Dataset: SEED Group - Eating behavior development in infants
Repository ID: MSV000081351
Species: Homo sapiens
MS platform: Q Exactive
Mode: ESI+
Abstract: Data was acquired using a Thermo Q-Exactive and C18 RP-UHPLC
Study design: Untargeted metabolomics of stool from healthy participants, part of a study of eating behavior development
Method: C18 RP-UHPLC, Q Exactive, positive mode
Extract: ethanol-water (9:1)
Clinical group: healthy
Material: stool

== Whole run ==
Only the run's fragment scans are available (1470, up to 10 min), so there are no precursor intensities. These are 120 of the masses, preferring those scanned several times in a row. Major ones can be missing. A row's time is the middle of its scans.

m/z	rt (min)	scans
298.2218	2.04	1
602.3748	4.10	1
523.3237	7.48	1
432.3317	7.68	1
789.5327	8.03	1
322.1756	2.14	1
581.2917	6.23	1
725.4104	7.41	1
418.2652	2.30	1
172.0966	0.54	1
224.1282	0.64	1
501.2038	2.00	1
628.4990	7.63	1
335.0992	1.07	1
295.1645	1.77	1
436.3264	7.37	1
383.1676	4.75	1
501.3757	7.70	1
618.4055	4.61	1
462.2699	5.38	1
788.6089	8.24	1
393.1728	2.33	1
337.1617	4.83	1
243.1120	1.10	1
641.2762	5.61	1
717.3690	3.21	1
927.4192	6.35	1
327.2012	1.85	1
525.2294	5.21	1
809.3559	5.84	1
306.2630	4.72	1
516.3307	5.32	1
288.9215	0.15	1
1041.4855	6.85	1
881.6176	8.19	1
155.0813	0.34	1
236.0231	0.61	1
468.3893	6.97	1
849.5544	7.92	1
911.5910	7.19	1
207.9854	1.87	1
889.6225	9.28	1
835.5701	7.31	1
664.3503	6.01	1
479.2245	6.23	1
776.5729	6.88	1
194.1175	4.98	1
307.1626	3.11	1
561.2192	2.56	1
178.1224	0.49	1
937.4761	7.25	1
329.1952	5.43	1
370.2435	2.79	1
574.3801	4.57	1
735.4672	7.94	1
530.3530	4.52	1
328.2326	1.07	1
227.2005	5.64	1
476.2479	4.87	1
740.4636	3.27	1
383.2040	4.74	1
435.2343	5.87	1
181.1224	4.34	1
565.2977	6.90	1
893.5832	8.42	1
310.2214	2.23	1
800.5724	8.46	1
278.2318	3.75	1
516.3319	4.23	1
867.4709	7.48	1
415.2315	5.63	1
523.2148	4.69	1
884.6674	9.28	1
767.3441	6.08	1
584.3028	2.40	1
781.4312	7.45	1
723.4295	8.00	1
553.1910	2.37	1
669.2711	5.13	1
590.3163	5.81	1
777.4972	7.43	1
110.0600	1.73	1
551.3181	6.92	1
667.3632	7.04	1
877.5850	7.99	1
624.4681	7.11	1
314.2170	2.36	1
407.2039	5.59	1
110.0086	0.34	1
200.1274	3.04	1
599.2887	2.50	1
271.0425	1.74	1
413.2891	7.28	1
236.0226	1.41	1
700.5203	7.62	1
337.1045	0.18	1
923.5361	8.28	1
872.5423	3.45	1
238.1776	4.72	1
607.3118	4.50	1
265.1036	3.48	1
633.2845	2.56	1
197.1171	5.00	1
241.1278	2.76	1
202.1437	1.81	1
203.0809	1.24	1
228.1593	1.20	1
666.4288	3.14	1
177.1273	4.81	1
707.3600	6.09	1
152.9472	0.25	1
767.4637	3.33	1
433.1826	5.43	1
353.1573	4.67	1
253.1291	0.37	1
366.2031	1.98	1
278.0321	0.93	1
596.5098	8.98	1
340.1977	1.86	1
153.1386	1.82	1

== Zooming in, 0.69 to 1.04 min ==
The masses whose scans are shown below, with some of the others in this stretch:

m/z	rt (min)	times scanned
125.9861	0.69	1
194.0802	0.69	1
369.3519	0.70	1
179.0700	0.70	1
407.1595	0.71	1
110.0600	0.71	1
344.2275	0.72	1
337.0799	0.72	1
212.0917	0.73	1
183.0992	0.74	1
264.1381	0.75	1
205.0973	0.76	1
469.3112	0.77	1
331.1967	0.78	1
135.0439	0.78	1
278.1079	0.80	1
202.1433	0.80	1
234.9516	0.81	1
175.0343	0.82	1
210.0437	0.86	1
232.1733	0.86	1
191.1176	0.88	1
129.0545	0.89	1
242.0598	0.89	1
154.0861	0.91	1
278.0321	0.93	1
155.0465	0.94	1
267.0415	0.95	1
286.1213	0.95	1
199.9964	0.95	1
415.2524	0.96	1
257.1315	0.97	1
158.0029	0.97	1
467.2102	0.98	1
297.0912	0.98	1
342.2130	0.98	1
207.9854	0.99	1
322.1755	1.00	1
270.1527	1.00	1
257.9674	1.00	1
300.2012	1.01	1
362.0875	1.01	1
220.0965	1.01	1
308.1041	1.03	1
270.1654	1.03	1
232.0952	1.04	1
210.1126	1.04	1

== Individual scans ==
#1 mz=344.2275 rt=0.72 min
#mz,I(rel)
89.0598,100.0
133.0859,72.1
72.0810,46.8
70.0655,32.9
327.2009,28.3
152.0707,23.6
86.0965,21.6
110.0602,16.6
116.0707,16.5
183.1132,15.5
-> Ion formula probably C14H34NO8+. (p = 0.57).
Peak assignments: m/z 89.0598 C4H9O2+ | m/z 152.0707 C8H10NO2+ | m/z 327.2009 C14H31O8+ loss of NH3

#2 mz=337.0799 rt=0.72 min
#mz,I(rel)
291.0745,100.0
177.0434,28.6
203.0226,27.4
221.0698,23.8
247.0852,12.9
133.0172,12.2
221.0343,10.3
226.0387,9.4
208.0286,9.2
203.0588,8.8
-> Reads as metal adduct ion. (p = 0.57)

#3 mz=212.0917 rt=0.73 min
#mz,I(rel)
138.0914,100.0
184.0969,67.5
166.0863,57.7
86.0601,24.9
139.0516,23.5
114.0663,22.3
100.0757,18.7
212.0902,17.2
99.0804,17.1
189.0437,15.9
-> Ion formula C10H14NO4+; adduct and structure open. (p = 0.99).
Peak assignments: m/z 86.0601 C4H8NO+ | m/z 99.0804 C6H11O+ | m/z 100.0757 C5H10NO+ | m/z 138.0914 C8H12NO+ loss of C2H2O3 | m/z 166.0863 C9H12NO2+ loss of CH2O2 | m/z 184.0969 C9H14NO3+ loss of CO | m/z 212.0902 C10H14NO4+ (precursor)

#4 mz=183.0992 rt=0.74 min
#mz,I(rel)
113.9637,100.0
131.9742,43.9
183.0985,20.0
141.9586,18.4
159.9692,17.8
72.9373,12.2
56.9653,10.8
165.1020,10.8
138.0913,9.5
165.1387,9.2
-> Reads as inorganic or metal-containing ion. (p = 0.80)

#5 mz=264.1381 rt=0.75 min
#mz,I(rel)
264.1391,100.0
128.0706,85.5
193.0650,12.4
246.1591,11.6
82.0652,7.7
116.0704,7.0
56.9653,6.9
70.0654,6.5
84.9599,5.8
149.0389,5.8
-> Low-mass fragments fit 128.0706 C6H10NO2+, 116.0704 C5H10NO2+, 82.0652 C5H8N+, 70.0654 C4H8N+.

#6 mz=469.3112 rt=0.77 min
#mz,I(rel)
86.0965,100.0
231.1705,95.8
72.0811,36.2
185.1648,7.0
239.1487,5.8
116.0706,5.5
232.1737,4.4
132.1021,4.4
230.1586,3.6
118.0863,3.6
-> Formula candidates: C21H45N2O9+, score 0.22. Low-mass fragments fit 116.0706 C5H10NO2+, 86.0965 C5H12N+, 72.0811 C4H10N+. Commonly read as 86.0965 (leucine or isoleucine immonium), though other structures fit.

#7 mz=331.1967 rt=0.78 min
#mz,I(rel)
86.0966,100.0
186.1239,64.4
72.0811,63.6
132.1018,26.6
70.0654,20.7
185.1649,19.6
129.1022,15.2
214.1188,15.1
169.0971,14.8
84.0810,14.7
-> Tentatively Asn-Val-Val, CC(C)C(NC(=O)C(NC(=O)C(N)CC(N)=O)C(C)C)C(=O)O or a related isomer (C14H26N4O5, [M+H]+). (p = 0.52).
Peak assignments: m/z 70.0654 C4H8N+ | m/z 72.0811 C4H10N+ | m/z 84.0810 C5H10N+ | m/z 86.0966 C5H12N+ | m/z 129.1022 C6H13N2O+ | m/z 132.1018 C6H14NO2+ | m/z 169.0971 C8H13N2O2+ | m/z 185.1649 C10H21N2O+ | m/z 186.1239 C8H16N3O2+ | m/z 214.1188 C9H16N3O3+
Possible structures for C14H26N4O5 [M+H]+ (probability): 0.37 Asn-Val-Val, CC(C)C(NC(=O)C(NC(=O)C(N)CC(N)=O)C(C)C)C(=O)O | 0.63 not listed

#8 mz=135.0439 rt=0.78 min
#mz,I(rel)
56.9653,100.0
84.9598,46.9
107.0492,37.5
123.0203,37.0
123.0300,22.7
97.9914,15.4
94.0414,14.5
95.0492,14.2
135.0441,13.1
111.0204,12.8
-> Ion formula probably C8H7O2+. Much of the strong signal is not assigned to this ion.

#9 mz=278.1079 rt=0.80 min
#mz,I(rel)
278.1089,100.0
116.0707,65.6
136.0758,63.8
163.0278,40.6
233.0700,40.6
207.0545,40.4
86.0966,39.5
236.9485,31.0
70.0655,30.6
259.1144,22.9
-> Low-mass fragments fit 70.0655 C4H8N+. Commonly read as 70.0655 (proline immonium), though other structures fit.

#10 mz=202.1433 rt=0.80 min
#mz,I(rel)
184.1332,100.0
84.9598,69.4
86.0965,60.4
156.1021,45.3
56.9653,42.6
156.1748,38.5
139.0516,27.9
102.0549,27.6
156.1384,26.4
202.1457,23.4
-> C10H20NO3+; most likely C10H19NO3 as [M+H]+. No structure assigned. (p = 0.86).
Peak assignments: m/z 86.0965 C5H12N+ | m/z 102.0549 C4H8NO2+ | m/z 156.1021 C8H14NO2+ loss of C2H6O | m/z 156.1384 C9H18NO+ loss of CH2O2 | m/z 184.1332 C10H18NO2+ loss of H2O | m/z 202.1457 C10H20NO3+ (precursor)

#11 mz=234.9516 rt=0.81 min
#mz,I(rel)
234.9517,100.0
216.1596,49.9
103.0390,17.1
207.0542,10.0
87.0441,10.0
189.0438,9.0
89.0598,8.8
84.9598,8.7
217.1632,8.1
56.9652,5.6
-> Unknown.

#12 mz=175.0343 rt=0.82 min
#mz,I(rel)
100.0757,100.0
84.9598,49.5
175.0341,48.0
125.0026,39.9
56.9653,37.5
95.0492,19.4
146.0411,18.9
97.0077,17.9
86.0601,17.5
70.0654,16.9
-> Unassigned.

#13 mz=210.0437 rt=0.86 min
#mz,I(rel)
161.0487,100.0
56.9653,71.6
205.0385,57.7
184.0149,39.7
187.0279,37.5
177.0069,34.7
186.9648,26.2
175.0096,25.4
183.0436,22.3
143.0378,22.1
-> No annotation.

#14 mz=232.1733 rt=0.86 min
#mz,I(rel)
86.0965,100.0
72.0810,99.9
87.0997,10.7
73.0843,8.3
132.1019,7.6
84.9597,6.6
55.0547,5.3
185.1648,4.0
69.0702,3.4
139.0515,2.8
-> Tentatively ValylIsoleucine, CCC(C)C(NC(=O)C(N)C(C)C)C(=O)O or a related isomer (C11H22N2O3, [M+H]+). The selected precursor is its M+1 isotope peak. (p = 0.51)

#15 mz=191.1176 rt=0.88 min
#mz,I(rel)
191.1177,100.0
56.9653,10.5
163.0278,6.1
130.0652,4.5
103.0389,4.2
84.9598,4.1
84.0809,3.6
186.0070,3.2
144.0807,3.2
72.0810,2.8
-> Ion formula probably C11H15N2O+. A better scan would help confirm this.

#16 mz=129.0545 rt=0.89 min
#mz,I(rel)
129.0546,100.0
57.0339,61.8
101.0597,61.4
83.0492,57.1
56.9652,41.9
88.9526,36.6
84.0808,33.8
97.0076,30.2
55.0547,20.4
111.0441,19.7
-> Precursor loses H2O to 111.0441, CO to 101.0597, CH2O2 to 83.0492, C2H2O3 to 55.0547. Low-mass fragments fit 83.0492 C5H7O+, 57.0339 C3H5O+, 55.0547 C4H7+.

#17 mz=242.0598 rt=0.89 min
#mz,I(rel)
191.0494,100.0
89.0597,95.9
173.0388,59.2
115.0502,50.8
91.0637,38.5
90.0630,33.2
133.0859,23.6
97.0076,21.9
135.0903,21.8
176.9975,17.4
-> Formula candidates: C9H12N3O3S+, score 0.08. Low-mass fragments fit 115.0502 C4H7N2O2+, 89.0597 C4H9O2+. Commonly read as 89.0597 (polyethylene glycol unit), though other structures fit.

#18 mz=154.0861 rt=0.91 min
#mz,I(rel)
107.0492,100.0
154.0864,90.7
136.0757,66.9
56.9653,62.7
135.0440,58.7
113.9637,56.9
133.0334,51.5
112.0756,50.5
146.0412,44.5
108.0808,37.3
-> Ion formula C8H12NO2+; adduct and structure open.

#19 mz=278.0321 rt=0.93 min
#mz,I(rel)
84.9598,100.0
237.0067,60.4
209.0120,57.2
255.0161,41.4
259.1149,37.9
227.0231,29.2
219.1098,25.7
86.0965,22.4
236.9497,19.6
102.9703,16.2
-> No confident match or formula.

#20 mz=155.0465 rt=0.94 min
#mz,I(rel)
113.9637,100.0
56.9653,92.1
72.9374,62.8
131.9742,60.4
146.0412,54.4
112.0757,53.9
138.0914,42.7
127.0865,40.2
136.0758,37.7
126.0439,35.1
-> No confident match or formula.

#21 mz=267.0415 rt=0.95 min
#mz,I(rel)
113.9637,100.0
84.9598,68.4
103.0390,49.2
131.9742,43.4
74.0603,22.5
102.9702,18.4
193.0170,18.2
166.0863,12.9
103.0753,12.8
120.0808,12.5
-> Likely iron adduct ion: FeC10H15N2O3+. A better scan would help confirm this. (p = 0.86)

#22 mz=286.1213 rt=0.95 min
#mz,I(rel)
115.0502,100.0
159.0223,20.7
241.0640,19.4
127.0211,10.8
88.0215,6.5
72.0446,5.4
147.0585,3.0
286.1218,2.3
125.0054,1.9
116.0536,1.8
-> Ion formula probably C12H20N3O3S+. (p = 0.52).
Peak assignments: m/z 72.0446 C3H6NO+ | m/z 88.0215 C3H6NS+ | m/z 115.0502 C4H7N2O2+ | m/z 127.0211 C6H7OS+ | m/z 159.0223 C5H7N2O2S+ | m/z 241.0640 C10H13N2O3S+ loss of C2H7N | m/z 286.1218 C12H20N3O3S+ (precursor)

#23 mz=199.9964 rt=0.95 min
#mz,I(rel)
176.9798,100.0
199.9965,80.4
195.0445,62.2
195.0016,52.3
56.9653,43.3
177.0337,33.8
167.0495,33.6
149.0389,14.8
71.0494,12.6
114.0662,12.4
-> Likely iron adduct ion: FeC2H9N4O2Na+. (p = 0.93)

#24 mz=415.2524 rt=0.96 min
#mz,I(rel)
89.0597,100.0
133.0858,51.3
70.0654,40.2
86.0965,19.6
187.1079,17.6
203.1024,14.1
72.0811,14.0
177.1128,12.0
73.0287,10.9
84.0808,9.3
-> Low-mass fragments fit 89.0597 C4H9O2+, 86.0965 C5H12N+, 84.0808 C5H10N+, 73.0287 C3H5O2+, 72.0811 C4H10N+, 70.0654 C4H8N+. Commonly read as 89.0597 (polyethylene glycol unit), 86.0965 (leucine or isoleucine immonium), 70.0654 (proline immonium), though other structures fit.

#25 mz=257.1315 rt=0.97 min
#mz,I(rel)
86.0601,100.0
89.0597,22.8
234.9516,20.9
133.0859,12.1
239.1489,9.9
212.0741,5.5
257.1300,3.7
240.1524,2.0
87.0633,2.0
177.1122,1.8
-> Low-mass fragments fit 89.0597 C4H9O2+, 86.0601 C4H8NO+. Commonly read as 89.0597 (polyethylene glycol unit), though other structures fit.

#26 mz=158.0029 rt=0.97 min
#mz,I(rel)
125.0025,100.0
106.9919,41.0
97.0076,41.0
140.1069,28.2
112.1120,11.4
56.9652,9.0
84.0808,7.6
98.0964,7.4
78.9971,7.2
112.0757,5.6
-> No annotation.

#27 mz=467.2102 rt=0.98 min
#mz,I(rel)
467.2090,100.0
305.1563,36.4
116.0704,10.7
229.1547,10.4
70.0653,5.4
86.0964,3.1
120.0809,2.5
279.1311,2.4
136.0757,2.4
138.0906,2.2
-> Precursor loses C6H10O5 to 305.1563. Low-mass fragments fit 136.0757 C8H10NO+, 120.0809 C8H10N+, 116.0704 C5H10NO2+, 86.0964 C5H12N+, 70.0653 C4H8N+.

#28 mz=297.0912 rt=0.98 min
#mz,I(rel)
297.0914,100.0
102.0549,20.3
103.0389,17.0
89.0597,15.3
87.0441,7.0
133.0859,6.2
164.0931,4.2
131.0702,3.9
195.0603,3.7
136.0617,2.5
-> Low-mass fragments fit 103.0389 C4H7O3+, 102.0549 C4H8NO2+, 89.0597 C4H9O2+, 87.0441 C4H7O2+. Commonly read as 89.0597 (polyethylene glycol unit), though other structures fit.

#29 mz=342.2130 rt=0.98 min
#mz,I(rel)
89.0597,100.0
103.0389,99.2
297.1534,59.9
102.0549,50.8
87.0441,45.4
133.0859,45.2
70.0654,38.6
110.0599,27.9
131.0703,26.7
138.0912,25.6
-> Ion formula probably C14H32NO8+. A better scan would help confirm this. (p = 0.85).
Peak assignments: m/z 87.0441 C4H7O2+ | m/z 89.0597 C4H9O2+ | m/z 103.0389 C4H7O3+ | m/z 131.0703 C6H11O3+ | m/z 297.1534 C12H25O8+ loss of C2H7N

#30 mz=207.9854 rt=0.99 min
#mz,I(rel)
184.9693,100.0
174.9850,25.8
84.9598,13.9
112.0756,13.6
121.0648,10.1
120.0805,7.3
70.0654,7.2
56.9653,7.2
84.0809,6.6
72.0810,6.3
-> Likely calcium adduct ion: CaC6H6N3OS+. (p = 0.63)

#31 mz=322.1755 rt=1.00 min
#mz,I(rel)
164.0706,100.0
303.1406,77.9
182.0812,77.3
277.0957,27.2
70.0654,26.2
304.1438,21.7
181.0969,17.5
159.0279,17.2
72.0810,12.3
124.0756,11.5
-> Ion formula probably C16H24N3O4+. A better scan would help confirm this. (p = 0.76).
Peak assignments: m/z 70.0654 C4H8N+ | m/z 72.0810 C4H10N+ | m/z 124.0756 C7H10NO+ | m/z 159.0279 C4H5N3O4+• | m/z 164.0706 C9H10NO2+ | m/z 181.0969 C9H13N2O2+ | m/z 182.0812 C9H12NO3+

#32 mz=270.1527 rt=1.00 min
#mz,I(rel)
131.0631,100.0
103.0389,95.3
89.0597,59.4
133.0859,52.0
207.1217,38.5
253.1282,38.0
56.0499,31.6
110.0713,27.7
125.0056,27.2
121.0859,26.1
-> Low-mass fragments fit 121.0859 C5H13O3+, 89.0597 C4H9O2+, 56.0499 C3H6N+. Commonly read as 89.0597 (polyethylene glycol unit), though other structures fit.

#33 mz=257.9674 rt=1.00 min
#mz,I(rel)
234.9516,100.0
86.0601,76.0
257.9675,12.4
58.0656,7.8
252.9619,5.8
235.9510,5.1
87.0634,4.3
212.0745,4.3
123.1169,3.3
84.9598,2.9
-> No annotation.

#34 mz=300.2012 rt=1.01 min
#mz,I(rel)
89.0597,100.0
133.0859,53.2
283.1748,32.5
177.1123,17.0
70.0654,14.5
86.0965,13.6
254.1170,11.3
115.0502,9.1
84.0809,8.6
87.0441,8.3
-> [M+NH4]+ of C12H26O7; probably Hexaethylene glycol, OCCOCCOCCOCCOCCOCCO or a near isomer. (p = 0.78).
Peak assignments: m/z 87.0441 C4H7O2+ | m/z 89.0597 C4H9O2+ | m/z 283.1748 C12H27O7+ loss of NH3
Possible structures for C12H26O7 [M+NH4]+ (probability): 0.46 Hexaethylene glycol, OCCOCCOCCOCCOCCOCCO | 0.54 not listed

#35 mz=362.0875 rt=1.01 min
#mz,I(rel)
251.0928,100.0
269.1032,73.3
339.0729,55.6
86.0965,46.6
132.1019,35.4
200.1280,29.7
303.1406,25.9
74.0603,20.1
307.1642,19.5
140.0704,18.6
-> Low-mass fragments fit 132.1019 C6H14NO2+, 86.0965 C5H12N+, 74.0603 C3H8NO+. Commonly read as 86.0965 (leucine or isoleucine immonium), though other structures fit.

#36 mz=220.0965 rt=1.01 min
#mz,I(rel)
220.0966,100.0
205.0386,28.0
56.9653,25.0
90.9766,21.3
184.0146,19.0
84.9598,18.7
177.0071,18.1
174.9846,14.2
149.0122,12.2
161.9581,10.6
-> Ion formula probably C12H14NO3+.

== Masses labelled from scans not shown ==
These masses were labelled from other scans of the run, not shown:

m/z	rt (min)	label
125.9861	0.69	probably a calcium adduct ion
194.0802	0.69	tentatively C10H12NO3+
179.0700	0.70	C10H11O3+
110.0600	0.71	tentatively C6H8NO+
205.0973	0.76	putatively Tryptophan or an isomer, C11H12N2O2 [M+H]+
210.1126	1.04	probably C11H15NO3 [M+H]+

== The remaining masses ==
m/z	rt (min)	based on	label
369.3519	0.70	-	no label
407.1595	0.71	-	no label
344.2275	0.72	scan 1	tentatively C14H34NO8+
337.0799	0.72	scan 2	probably a metal adduct ion
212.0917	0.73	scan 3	C10H14NO4+
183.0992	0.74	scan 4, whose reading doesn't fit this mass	no label
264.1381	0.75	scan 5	no label
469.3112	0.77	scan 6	no label
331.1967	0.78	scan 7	tentatively Asn-Val-Val or an isomer, C14H26N4O5 [M+H]+
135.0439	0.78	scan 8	tentatively C8H7O2+ (the spectrum may be mixed)
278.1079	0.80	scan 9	no label
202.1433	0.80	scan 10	probably C10H19NO3 [M+H]+
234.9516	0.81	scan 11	no label
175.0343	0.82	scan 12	no label
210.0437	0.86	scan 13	no label
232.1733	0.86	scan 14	perhaps an isotope peak of C11H23N2O3+
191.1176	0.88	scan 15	tentatively C11H15N2O+
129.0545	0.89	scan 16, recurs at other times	no label (perhaps background, or a peak's tail)
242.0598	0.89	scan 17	no label
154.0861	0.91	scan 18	probably C8H12NO2+
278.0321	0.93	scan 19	no label
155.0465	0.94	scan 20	no label
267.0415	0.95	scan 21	probably an iron adduct ion
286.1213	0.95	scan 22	tentatively C12H20N3O3S+
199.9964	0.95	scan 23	probably an iron adduct ion
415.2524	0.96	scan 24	no label
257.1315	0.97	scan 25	no label
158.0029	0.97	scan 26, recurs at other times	no label (perhaps background, or a peak's tail)
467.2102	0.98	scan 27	no label
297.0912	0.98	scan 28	no label
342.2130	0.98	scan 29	tentatively C14H32NO8+
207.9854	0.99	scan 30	probably a calcium adduct ion
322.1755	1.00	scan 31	tentatively C16H24N3O4+
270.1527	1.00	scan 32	no label
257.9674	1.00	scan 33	no label
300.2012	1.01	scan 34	likely Hexaethylene glycol or an isomer, C12H26O7 [M+NH4]+, usually a lab contaminant
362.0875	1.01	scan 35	no label
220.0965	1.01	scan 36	tentatively C12H14NO3+
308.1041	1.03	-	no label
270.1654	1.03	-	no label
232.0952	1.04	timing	probably [M+Na]+ of the molecule that gives 210.1126 (C11H15NO3)

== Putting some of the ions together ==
- At 1.04 min, 2 masses probably come from one molecule, C11H15NO3: 210.1126 [M+H]+ and 232.0952 [M+Na]+.